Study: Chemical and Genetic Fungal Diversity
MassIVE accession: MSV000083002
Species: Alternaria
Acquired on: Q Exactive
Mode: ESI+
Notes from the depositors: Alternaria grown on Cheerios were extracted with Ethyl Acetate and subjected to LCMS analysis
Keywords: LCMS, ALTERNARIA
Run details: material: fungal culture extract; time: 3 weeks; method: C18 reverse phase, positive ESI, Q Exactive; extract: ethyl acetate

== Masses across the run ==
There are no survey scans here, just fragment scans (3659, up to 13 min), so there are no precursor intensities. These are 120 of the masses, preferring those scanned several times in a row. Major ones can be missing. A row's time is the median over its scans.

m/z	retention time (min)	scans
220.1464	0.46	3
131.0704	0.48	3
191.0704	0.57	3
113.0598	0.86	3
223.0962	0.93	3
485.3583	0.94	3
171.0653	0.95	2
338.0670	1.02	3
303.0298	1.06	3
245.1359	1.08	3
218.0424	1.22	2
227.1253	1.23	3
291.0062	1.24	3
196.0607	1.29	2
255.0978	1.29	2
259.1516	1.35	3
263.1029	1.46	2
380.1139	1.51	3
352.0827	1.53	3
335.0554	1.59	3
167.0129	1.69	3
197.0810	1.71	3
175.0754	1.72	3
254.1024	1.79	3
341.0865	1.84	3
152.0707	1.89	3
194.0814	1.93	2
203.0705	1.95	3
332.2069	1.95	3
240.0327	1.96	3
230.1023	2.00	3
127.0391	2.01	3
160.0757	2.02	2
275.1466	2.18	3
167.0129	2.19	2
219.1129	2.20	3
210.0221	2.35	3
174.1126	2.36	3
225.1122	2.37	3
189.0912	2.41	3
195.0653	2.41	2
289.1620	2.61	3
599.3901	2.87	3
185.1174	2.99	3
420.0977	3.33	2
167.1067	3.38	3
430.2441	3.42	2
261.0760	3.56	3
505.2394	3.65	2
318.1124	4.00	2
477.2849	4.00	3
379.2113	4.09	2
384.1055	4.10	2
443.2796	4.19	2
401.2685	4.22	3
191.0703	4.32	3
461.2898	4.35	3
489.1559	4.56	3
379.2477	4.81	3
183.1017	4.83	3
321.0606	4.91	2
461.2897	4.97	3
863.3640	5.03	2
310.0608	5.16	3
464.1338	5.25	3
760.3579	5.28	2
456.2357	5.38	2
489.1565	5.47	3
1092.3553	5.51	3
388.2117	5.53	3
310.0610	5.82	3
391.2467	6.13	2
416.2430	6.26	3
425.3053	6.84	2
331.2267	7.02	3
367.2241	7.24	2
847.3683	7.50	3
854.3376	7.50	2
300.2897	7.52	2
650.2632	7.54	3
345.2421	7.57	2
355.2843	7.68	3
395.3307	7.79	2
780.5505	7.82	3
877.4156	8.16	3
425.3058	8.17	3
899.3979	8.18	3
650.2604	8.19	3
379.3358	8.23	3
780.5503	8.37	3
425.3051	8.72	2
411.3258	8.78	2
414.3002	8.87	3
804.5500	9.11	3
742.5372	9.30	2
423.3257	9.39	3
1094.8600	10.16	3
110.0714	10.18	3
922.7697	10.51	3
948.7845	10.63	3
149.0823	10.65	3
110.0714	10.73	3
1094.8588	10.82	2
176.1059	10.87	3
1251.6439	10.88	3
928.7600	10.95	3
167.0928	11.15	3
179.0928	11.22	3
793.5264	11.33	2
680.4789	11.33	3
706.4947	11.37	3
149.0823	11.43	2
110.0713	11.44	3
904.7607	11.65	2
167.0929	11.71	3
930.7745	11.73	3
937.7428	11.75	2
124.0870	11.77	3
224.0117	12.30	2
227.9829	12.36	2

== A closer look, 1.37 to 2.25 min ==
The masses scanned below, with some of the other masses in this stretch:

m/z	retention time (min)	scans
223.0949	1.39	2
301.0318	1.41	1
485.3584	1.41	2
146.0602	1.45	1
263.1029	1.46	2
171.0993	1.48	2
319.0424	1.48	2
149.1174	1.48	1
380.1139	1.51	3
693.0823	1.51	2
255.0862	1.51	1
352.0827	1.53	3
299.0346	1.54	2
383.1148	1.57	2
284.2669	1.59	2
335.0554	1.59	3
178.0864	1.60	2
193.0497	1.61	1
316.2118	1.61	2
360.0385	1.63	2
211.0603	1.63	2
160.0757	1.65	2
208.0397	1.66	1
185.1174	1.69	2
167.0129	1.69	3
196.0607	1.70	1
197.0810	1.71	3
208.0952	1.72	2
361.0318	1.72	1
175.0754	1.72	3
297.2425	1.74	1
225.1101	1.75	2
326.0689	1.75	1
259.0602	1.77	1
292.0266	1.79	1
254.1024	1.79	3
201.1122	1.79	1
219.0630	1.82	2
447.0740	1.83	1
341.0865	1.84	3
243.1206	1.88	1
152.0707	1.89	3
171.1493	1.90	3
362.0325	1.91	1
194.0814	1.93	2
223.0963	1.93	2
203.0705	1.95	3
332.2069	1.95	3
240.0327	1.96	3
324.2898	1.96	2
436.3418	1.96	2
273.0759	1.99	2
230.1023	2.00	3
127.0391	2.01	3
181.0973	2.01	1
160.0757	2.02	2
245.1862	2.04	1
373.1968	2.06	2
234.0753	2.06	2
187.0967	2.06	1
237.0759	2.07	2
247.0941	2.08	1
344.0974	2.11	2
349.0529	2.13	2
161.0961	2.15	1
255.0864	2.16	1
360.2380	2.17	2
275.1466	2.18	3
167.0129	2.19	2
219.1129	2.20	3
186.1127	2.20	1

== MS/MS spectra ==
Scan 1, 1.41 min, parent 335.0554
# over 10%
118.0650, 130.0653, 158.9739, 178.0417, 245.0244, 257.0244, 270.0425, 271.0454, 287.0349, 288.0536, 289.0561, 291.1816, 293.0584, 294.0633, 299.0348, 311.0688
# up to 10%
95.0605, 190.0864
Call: C13H17Cl2N2O4+; most likely C13H16Cl2N2O4 as [M+H]+. No structure assigned.
Structure candidates for C13H16Cl2N2O4 [M+H]+, most likely first:
CC(=O)Nc1ccc(C(O)C(CO)NC(=O)C(Cl)Cl)cc1, p=0.50
other, p=0.50
Peaks:
299.0348 C13H13Cl2N2O2+ (loss of 2 H2O)
293.0584 C12H17Cl2NO3+•
287.0349 C12H13Cl2N2O2+ (loss of CH4O2)
257.0244 C11H11Cl2N2O+ (loss of C2H6O3)
245.0244 C10H11Cl2N2O+ (loss of C3H6O3)
190.0864 C11H12NO2+
178.0417 C10H9ClN+
130.0653 C9H8N+
118.0650 C8H8N+
95.0605 C5H7N2+

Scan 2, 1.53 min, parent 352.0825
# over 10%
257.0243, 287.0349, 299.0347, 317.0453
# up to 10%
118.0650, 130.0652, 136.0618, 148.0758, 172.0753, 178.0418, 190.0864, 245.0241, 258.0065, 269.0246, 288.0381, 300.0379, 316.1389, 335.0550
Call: Elutes with scan 1, and together they fit one molecule, C13H16Cl2N2O4, as [M+H]+ there and [M+NH4]+ here. Tentatively CC(=O)Nc1ccc(C(O)C(CO)NC(=O)C(Cl)Cl)cc1 (C13H16Cl2N2O4, [M+NH4]+).
Structure candidates for C13H16Cl2N2O4 [M+NH4]+, most likely first:
CC(=O)Nc1ccc(C(O)C(CO)NC(=O)C(Cl)Cl)cc1, p=0.67
CC(=O)Nc1cccc(C(O)C(CO)NC(=O)C(Cl)Cl)c1 (in silico), p=0.03
other, p=0.30
Peaks:
317.0453 C13H15Cl2N2O3+ (loss of H2O + NH3)
299.0347 C13H13Cl2N2O2+ (loss of 2 H2O + NH3)
287.0349 C12H13Cl2N2O2+
269.0246 C12H11Cl2N2O+
257.0243 C11H11Cl2N2O+
245.0241 C10H11Cl2N2O+
190.0864 C11H12NO2+
178.0418 C10H9ClN+
130.0652 C9H8N+
118.0650 C8H8N+

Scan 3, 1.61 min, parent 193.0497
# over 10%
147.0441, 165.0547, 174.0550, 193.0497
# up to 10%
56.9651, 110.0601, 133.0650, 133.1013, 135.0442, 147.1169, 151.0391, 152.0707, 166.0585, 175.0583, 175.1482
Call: Ion formula C10H9O4+; adduct and structure open.
Peaks:
193.0497 precursor
165.0547 C9H9O3+ (loss of CO)
151.0391 C8H7O3+ (loss of C2H2O)
147.0441 C9H7O2+ (loss of CH2O2)

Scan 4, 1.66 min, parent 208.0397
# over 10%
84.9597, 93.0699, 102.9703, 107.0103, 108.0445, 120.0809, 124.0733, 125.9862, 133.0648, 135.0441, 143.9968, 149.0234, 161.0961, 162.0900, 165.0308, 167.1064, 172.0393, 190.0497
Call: No confident formula. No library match.

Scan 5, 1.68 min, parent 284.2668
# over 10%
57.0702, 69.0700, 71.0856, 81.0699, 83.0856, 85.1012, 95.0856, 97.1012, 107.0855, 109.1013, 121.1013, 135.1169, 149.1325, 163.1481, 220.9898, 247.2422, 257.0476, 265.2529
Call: By mass alone: 83.0856 C6H11+, 81.0699 C6H9+, 71.0856 C5H11+, 69.0700 C5H9+, 57.0702 C4H9+. No confident formula. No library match.

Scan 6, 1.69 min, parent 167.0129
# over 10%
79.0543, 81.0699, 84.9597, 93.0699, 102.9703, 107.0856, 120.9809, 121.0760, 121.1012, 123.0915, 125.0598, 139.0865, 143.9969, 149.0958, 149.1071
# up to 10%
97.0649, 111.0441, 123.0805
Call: Reads as inorganic or metal-containing ion. This scan alone may not settle the call.

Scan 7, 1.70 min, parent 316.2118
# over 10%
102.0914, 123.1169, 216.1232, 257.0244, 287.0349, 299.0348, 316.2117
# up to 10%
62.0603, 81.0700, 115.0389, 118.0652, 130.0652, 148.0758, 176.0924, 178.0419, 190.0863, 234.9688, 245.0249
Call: [M+H]+ of C16H29NO5; a weak lead is COC(=O)CCC(=O)OCCN1C(C)(C)CC(O)CC1(C)C or something close to it.
Structure candidates for C16H29NO5 [M+H]+, most likely first:
COC(=O)CCC(=O)OCCN1C(C)(C)CC(O)CC1(C)C, p=0.12
C=C(CC(=O)OC)OOCCN1C(C)(C)CC(O)CC1(C)C, p=0.03
other, p=0.85
Peaks:
316.2117 precursor
216.1232 C10H18NO4+
176.0924 C7H14NO4+
148.0758 C9H10NO+
130.0652 C9H8N+
123.1169 C9H15+
118.0652 C8H8N+
115.0389 C5H7O3+
102.0914 C5H12NO+
81.0700 C6H9+
62.0603 C2H8NO+

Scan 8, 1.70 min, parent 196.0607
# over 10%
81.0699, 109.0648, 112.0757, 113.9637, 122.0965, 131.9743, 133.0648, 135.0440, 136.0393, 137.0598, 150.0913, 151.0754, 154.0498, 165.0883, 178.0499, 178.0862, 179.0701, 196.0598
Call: C9H10NO4+; most likely C9H9NO4 as [M+H]+. No structure assigned.

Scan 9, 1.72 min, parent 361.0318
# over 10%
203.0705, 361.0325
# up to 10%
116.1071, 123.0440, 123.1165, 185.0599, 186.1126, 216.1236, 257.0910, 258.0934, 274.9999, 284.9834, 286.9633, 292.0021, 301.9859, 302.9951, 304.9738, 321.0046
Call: Ion formula probably C15H14KO8+. Another ion of the same compound would help confirm this.

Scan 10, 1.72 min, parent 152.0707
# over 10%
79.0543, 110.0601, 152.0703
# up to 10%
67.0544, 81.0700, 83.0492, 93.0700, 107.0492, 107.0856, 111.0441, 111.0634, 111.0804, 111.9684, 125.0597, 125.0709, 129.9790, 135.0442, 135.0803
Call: Tentatively Acetaminophen, CC(=O)Nc1ccc(O)cc1 (C8H9NO2, [M+H]+).
Structure candidates for C8H9NO2 [M+H]+, most likely first:
Acetaminophen, CC(=O)Nc1ccc(O)cc1, p=0.51
3-Acetamidophenol, CC(=O)Nc1cccc(O)c1, p=0.13
N-(6-oxocyclohexa-1,4-dien-1-yl)acetamide, CC(=O)NC1=CCC=CC1=O, p=0.03
other, p=0.33
Peaks:
152.0703 precursor
135.0442 C8H7O2+ (loss of NH3)
111.0441 C6H7O2+ (loss of C2H3N)
110.0601 C6H8NO+ (loss of C2H2O)
107.0492 C7H7O+ (loss of CH3NO)
93.0700 C7H9+ (loss of CHNO2)
83.0492 C5H7O+ (loss of C3H3NO)
79.0543 C6H7+ (loss of C2H3NO2)
67.0544 C5H7+ (loss of C3H3NO2)

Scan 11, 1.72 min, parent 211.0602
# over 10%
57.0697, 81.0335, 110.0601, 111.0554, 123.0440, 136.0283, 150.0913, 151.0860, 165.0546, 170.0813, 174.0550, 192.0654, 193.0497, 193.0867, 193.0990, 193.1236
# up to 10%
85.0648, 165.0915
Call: Ion formula C10H11O5+; adduct and structure open. This scan alone may not settle the call.

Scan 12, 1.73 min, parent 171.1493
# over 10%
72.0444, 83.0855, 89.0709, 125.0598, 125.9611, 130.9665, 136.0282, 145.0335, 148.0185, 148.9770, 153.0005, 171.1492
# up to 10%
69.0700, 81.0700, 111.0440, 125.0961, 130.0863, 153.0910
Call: Ion formula probably C9H19N2O+.

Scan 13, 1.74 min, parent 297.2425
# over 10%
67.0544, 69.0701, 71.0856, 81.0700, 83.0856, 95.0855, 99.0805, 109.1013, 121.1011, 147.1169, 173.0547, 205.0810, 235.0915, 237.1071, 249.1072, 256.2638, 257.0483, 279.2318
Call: Ion formula C18H33O3+; adduct and structure open.
Peaks:
279.2318 C18H31O2+ (loss of H2O)
147.1169 C11H15+
121.1011 C9H13+
109.1013 C8H13+
99.0805 C6H11O+
95.0855 C7H11+
83.0856 C6H11+
81.0700 C6H9+
71.0856 C5H11+
69.0701 C5H9+
67.0544 C5H7+

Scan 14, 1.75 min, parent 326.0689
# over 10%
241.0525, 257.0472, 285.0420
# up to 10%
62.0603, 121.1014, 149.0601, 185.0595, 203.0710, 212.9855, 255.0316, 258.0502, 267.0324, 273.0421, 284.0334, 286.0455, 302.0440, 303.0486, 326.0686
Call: Likely iron adduct ion: FeC13H20NO5+.

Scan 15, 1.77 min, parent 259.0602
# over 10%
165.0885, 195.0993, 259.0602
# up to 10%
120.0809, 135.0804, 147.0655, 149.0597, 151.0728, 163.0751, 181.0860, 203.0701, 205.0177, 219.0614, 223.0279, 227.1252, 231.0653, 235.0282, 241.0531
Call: Ion formula C14H11O5+; adduct and structure open. This scan alone may not settle the call.

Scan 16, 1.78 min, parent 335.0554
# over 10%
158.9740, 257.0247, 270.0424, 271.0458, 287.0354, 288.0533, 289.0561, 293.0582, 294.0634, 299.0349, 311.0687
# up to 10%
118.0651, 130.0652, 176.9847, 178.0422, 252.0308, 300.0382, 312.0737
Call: This mass peaks at the same time as that of scan 2, and the two masses fit one molecule, C13H16Cl2N2O4, as [M+NH4]+ there and [M+H]+ here. So this ion is probably C13H17Cl2N2O4+.

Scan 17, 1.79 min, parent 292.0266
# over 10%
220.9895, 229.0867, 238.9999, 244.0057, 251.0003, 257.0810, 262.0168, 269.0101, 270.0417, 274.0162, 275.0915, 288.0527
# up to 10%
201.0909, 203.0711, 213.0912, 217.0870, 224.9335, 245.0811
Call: Losses from the precursor: H2O to 274.0162, CH2O to 262.0168. No confident formula. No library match.

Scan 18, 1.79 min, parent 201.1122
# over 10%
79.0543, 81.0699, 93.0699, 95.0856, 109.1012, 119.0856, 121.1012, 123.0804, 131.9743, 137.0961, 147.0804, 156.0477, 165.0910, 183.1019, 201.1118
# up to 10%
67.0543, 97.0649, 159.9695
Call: Ion formula C10H17O4+; adduct and structure open.
Peaks:
201.1118 precursor
183.1019 C10H15O3+ (loss of H2O)
165.0910 C10H13O2+ (loss of 2 H2O)
147.0804 C10H11O+ (loss of 3 H2O)
137.0961 C9H13O+ (loss of CH2O2 + H2O)
123.0804 C8H11O+ (loss of C2H6O3)
121.1012 C9H13+ (loss of CH4O4)
119.0856 C9H11+
109.1012 C8H13+ (loss of C2H4O4)
97.0649 C6H9O+
95.0856 C7H11+
93.0699 C7H9+
81.0699 C6H9+
79.0543 C6H7+
67.0543 C5H7+

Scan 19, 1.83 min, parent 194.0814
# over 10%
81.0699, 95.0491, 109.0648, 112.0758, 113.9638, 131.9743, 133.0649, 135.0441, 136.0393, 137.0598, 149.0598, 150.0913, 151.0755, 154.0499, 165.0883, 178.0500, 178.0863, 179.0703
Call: Ion formula C10H12NO3+; adduct and structure open.
Peaks:
178.0500 C9H8NO3+ (loss of CH4)
154.0499 C7H8NO3+ (loss of C3H4)
151.0755 C9H11O2+ (loss of HNCO)
150.0913 C9H12NO+ (loss of CO2)
149.0598 C9H9O2+ (loss of CH3NO)
137.0598 C8H9O2+ (loss of C2H3NO)
136.0393 C7H6NO2+ (loss of C3H6O)
135.0441 C8H7O2+ (loss of C2H5NO)
133.0649 C9H9O+ (loss of CH3NO2)
112.0758 C6H10NO+ (loss of C4H2O2)
109.0648 C7H9O+ (loss of C3H3NO2)
95.0491 C6H7O+ (loss of C4H5NO2)
81.0699 C6H9+

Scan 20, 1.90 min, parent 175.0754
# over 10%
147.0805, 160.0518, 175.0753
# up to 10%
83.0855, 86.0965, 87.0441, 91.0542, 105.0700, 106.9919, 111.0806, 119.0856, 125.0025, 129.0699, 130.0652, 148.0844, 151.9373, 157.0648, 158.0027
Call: Ion formula C11H11O2+; adduct and structure open.
Peaks:
175.0753 precursor
160.0518 C10H8O2+•
157.0648 C11H9O+ (loss of H2O)
147.0805 C10H11O+ (loss of CO)
129.0699 C10H9+ (loss of CH2O2)
119.0856 C9H11+ (loss of C2O2)
105.0700 C8H9+ (loss of C3H2O2)
91.0542 C7H7+ (loss of C4H4O2)
87.0441 C4H7O2+ (loss of C7H4)

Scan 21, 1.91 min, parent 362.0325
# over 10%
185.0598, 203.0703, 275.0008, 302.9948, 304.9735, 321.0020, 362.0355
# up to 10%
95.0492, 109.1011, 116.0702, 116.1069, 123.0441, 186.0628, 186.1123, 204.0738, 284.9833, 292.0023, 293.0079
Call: By mass alone: 123.0441 C7H7O2+, 116.1069 C6H14NO+, 116.0702 C5H10NO2+, 109.1011 C8H13+, 95.0492 C6H7O+. No confident formula. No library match.

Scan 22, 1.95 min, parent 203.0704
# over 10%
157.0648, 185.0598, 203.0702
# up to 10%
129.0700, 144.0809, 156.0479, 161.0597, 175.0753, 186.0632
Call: Ion formula C12H11O3+; adduct and structure open.
Peaks:
203.0702 precursor
185.0598 C12H9O2+ (loss of H2O)
161.0597 C10H9O2+ (loss of C2H2O)
157.0648 C11H9O+ (loss of CH2O2)

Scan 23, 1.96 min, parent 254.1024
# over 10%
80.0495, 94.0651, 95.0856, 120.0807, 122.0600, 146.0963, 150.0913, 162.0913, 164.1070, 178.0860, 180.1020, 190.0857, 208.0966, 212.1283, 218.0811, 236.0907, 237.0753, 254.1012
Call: Ion formula C12H16NO5+; adduct and structure open.
Peaks:
254.1012 precursor
237.0753 C12H13O5+ (loss of NH3)
218.0811 C12H12NO3+ (loss of 2 H2O)
208.0966 C11H14NO3+ (loss of CH2O2)
190.0857 C11H12NO2+ (loss of CH2O2 + H2O)
180.1020 C10H14NO2+ (loss of C2H2O3)
178.0860 C10H12NO2+ (loss of C2H4O3)
164.1070 C10H14NO+ (loss of C2H2O4)
162.0913 C10H12NO+ (loss of C2H4O4)
150.0913 C9H12NO+
146.0963 C10H12N+
122.0600 C7H8NO+
120.0807 C8H10N+
95.0856 C7H11+
94.0651 C6H8N+
80.0495 C5H6N+

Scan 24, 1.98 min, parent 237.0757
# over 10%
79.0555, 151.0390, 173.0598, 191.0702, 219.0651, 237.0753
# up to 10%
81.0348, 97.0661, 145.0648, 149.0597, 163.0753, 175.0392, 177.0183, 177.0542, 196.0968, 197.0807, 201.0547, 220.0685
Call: Ion formula C12H13O5+; adduct and structure open.
Peaks:
237.0753 precursor
219.0651 C12H11O4+ (loss of H2O)
201.0547 C12H9O3+ (loss of 2 H2O)
191.0702 C11H11O3+ (loss of CH2O2)
177.0542 C10H9O3+ (loss of C2H4O2)
177.0183 C9H5O4+ (loss of C3H8O)
173.0598 C11H9O2+ (loss of CH2O2 + H2O)
151.0390 C8H7O3+ (loss of C4H6O2)
149.0597 C9H9O2+ (loss of C3H4O3)
145.0648 C10H9O+ (loss of C2H4O4)

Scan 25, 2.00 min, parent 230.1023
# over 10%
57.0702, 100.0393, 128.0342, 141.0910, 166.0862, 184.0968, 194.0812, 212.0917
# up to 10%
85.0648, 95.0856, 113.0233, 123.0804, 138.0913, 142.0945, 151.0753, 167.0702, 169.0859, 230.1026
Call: C10H16NO5+; most likely C10H15NO5 as [M+H]+. No structure assigned.
Peaks:
230.1026 precursor
212.0917 C10H14NO4+ (loss of H2O)
194.0812 C10H12NO3+ (loss of 2 H2O)
184.0968 C9H14NO3+ (loss of CH2O2)
169.0859 C9H13O3+ (loss of CH3NO2)
166.0862 C9H12NO2+ (loss of CH2O2 + H2O)
151.0753 C9H11O2+ (loss of CH5NO3)
141.0910 C8H13O2+ (loss of C2H3NO3)
128.0342 C5H6NO3+
123.0804 C8H11O+
113.0233 C5H5O3+
100.0393 C4H6NO2+
95.0856 C7H11+
85.0648 C5H9O+
57.0702 C4H9+

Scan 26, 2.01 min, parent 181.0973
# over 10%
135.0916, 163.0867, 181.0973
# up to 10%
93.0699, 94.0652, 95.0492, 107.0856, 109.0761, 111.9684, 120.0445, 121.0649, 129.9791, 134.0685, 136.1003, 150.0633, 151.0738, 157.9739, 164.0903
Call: Ion formula C9H13N2O2+; adduct and structure open.
Peaks:
181.0973 precursor
163.0867 C9H11N2O+ (loss of H2O)
135.0916 C8H11N2+ (loss of CH2O2)
121.0649 C8H9O+ (loss of CH4N2O)
120.0445 C7H6NO+ (loss of C2H7NO)
109.0761 C6H9N2+ (loss of C3H4O2)
107.0856 C8H11+ (loss of CH2N2O2)
95.0492 C6H7O+ (loss of C3H6N2O)
94.0652 C6H8N+ (loss of C3H5NO2)
93.0699 C7H9+ (loss of C2H4N2O2)

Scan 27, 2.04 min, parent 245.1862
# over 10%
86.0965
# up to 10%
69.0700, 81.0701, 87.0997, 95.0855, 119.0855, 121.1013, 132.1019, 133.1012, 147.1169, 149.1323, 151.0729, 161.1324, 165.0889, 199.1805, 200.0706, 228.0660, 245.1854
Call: C12H25N2O3+; most likely C12H24N2O3 as [M+H]+. No structure assigned.
Structure candidates for C12H24N2O3 [M+H]+, most likely first:
Isoleucylisoleucine, CCC(C)C(N)C(=O)NC(C(=O)O)C(C)CC, p=0.06
Leucylleucine, CC(C)CC(N)C(=O)NC(CC(C)C)C(=O)O, p=0.05
H-Leu-Ile-OH, CCC(C)C(NC(=O)C(N)CC(C)C)C(=O)O, p=0.05
H-Ile-Leu-OH, CCC(C)C(N)C(=O)NC(CC(C)C)C(=O)O, p=0.04
other, p=0.80
Peaks:
245.1854 precursor
132.1019 C6H14NO2+
86.0965 C5H12N+

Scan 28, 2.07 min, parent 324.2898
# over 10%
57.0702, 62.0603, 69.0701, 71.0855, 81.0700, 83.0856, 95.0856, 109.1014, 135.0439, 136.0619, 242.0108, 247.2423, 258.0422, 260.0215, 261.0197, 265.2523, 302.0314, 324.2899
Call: [M+H]+ of NAE 18:2, C20H37NO2 (rule-based lipid annotation). Double-bond position and branching are not determined.
Peaks:
324.2899 precursor
265.2523 C18H33O+ (loss of C2H5NO)
247.2423 C18H31+ (loss of C2H7NO2)
109.1014 C8H13+
95.0856 C7H11+
83.0856 C6H11+
81.0700 C6H9+
71.0855 C5H11+
69.0701 C5H9+
62.0603 C2H8NO+
57.0702 C4H9+

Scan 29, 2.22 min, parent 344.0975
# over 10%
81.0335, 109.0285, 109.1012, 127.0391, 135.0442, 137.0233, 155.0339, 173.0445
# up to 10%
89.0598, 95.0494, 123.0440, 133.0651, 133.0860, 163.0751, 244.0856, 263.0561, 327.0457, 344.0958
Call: Ion formula C14H18NO9+; adduct and structure open.
Peaks:
344.0958 precursor
263.0561 C13H11O6+
173.0445 C7H9O5+
163.0751 C10H11O2+
155.0339 C7H7O4+
137.0233 C7H5O3+
135.0442 C8H7O2+
133.0860 C6H13O3+
133.0651 C9H9O+
127.0391 C6H7O3+
123.0440 C7H7O2+
109.1012 C8H13+
109.0285 C6H5O2+
95.0494 C6H7O+
89.0598 C4H9O2+
81.0335 C5H5O+

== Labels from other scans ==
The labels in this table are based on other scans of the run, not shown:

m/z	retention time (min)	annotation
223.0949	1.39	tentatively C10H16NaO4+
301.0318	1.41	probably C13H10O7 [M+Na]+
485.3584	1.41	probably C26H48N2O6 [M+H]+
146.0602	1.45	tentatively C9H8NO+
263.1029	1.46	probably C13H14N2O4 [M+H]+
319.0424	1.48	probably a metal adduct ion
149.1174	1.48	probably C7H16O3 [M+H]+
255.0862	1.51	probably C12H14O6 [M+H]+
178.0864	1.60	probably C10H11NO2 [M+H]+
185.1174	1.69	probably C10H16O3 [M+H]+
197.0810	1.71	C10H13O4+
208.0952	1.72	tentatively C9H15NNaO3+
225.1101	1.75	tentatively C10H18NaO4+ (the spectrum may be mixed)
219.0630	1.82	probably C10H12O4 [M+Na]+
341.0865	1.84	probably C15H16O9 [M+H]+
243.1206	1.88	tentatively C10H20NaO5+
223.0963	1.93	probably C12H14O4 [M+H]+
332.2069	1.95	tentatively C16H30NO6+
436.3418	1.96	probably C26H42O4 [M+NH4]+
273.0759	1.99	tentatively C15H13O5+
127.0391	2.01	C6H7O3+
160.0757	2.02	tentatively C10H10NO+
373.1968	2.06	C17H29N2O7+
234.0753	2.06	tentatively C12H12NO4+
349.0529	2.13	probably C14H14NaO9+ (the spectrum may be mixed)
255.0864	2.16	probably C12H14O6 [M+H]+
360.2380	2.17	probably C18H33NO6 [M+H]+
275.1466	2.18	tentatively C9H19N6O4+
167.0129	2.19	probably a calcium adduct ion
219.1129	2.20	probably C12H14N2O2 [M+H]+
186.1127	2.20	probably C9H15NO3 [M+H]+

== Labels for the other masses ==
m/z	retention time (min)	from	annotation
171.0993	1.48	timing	probably [M+Na]+ of the molecule that gives 149.1174 (C7H16O3)
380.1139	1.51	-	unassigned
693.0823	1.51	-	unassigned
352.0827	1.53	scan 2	tentatively CC(=O)Nc1ccc(C(O)C(CO)NC(=O)C(Cl)Cl)cc1, C13H16Cl2N2O4 [M+NH4]+
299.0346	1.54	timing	probably [M+H-2H2O]+ of the molecule that gives 352.0827 (tentatively CC(=O)Nc1ccc(C(O)C(CO)NC(=O)C(Cl)Cl)cc1)
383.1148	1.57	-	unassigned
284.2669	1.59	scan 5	unassigned
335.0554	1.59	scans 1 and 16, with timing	probably [M+H]+ of the molecule that gives 352.0827 (tentatively CC(=O)Nc1ccc(C(O)C(CO)NC(=O)C(Cl)Cl)cc1)
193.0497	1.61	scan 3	C10H9O4+
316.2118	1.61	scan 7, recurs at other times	tentatively COC(=O)CCC(=O)OCCN1C(C)(C)CC(O)CC1(C)C or an isomer, C16H29NO5 [M+H]+, usually a lab contaminant (perhaps background, or a peak's tail)
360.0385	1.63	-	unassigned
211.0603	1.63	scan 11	probably C10H11O5+
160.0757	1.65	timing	probably [M+H-H2O]+ of the molecule that gives 178.0864 (C10H11NO2)
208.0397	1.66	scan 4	unassigned
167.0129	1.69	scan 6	probably an inorganic or metal-containing ion
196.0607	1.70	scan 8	probably C9H9NO4 [M+H]+
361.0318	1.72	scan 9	tentatively C15H14KO8+
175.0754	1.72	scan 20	C11H11O2+
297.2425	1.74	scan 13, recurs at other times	C18H33O3+ (perhaps background, or a peak's tail)
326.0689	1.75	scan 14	probably an iron adduct ion
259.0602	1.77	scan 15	probably C14H11O5+
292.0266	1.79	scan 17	unassigned
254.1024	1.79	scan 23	C12H16NO5+
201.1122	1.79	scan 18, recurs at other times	C10H17O4+ (perhaps background, or a peak's tail)
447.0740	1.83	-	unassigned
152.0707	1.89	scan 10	tentatively Acetaminophen, C8H9NO2 [M+H]+
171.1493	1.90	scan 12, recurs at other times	tentatively C9H19N2O+ (perhaps background, or a peak's tail)
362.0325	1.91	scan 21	unassigned
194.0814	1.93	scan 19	C10H12NO3+
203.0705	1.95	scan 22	C12H11O3+
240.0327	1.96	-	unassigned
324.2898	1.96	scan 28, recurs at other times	NAE 18:2, C20H37NO2 [M+H]+ (perhaps background, or a peak's tail)
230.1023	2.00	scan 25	probably C10H15NO5 [M+H]+
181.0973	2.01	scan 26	C9H13N2O2+
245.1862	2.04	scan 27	probably C12H24N2O3 [M+H]+
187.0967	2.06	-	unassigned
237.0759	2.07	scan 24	C12H13O5+
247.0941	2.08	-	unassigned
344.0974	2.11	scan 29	C14H18NO9+
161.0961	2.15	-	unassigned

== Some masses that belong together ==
- At 1.48 min, 2 masses probably come from one molecule, C7H16O3: 149.1174 [M+H]+ and 171.0993 [M+Na]+.
- At 1.53 min, 3 masses probably come from one molecule, tentatively CC(=O)Nc1ccc(C(O)C(CO)NC(=O)C(Cl)Cl)cc1 (C13H16Cl2N2O4): 352.0827 [M+NH4]+, 335.0554 [M+H]+ and 299.0346 [M+H-2H2O]+.
- At 1.60 min, 2 masses probably come from one molecule, C10H11NO2: 178.0864 [M+H]+ and 160.0757 [M+H-H2O]+.